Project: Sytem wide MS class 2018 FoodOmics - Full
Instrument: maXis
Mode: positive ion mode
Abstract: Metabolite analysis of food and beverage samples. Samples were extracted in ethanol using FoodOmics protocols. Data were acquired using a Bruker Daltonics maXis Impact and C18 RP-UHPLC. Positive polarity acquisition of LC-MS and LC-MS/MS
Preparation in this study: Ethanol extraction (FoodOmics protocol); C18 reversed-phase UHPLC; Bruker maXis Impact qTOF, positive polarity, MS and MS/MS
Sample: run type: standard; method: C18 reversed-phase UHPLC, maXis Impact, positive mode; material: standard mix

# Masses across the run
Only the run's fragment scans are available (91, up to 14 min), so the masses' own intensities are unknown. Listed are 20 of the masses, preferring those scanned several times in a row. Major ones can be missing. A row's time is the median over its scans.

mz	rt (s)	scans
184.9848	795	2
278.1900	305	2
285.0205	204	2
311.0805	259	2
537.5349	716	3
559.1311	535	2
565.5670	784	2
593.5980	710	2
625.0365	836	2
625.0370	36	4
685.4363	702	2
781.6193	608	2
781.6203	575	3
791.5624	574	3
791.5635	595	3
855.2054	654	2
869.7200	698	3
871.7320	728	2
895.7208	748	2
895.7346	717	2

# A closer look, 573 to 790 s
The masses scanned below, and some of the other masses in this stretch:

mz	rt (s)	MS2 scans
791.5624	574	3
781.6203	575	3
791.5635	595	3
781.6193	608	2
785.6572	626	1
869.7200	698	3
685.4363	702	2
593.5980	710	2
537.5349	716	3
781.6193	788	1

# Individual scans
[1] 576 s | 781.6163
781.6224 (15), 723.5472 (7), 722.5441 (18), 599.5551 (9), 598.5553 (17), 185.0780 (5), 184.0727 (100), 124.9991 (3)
Ion formula C43H87N2NaO6P+; adduct and structure open. Estimated probability 0.96. Likely class: Sphingolipids.
Assigned peaks:
  722.5441 C40H78NNaO6P+ (C3H9N lost)
  781.6224 C43H87N2NaO6P+ precursor

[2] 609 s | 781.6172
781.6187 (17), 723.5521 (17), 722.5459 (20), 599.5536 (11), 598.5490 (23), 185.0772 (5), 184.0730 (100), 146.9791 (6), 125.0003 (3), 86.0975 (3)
Ion formula C43H87N2NaO6P+; adduct and structure open. Estimated probability 0.96. Likely class: Sphingolipids.
Assigned peaks:
  722.5459 C40H78NNaO6P+ (C3H9N lost)
  781.6187 C43H87N2NaO6P+ precursor

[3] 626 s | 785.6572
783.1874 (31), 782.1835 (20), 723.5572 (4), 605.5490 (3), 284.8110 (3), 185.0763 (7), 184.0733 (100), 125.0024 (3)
[M+H]+ of SM 40:2;O2, C45H89N2O6P. Estimated probability 0.92.
Assigned peaks:
  184.0733 C5H15NO4P+

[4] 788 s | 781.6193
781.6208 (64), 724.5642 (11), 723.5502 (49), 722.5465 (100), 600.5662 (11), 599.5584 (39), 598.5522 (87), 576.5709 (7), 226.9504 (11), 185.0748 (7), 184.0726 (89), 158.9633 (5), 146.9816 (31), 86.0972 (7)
C43H87N2NaO6P+; most likely C43H87N2O6P as [M+Na]+. No structure assigned. Estimated probability 0.93. Likely class: Sphingolipids.
Assigned peaks:
  86.0972 C5H12N+
  146.9816 C2H5NaO4P+
  722.5465 C40H78NNaO6P+ (C3H9N lost)
  781.6208 C43H87N2NaO6P+ precursor

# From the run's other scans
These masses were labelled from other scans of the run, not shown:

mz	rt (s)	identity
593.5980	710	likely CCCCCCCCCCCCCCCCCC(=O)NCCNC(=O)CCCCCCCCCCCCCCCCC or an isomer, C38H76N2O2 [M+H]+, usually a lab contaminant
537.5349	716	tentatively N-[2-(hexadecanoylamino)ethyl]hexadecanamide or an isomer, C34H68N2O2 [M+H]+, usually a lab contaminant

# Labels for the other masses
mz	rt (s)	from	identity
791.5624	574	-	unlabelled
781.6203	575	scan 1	C43H87N2NaO6P+
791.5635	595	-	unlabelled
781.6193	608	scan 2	C43H87N2NaO6P+
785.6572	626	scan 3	SM 40:2;O2, C45H89N2O6P [M+H]+
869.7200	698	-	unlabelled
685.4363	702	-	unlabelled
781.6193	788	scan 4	probably C43H87N2O6P [M+Na]+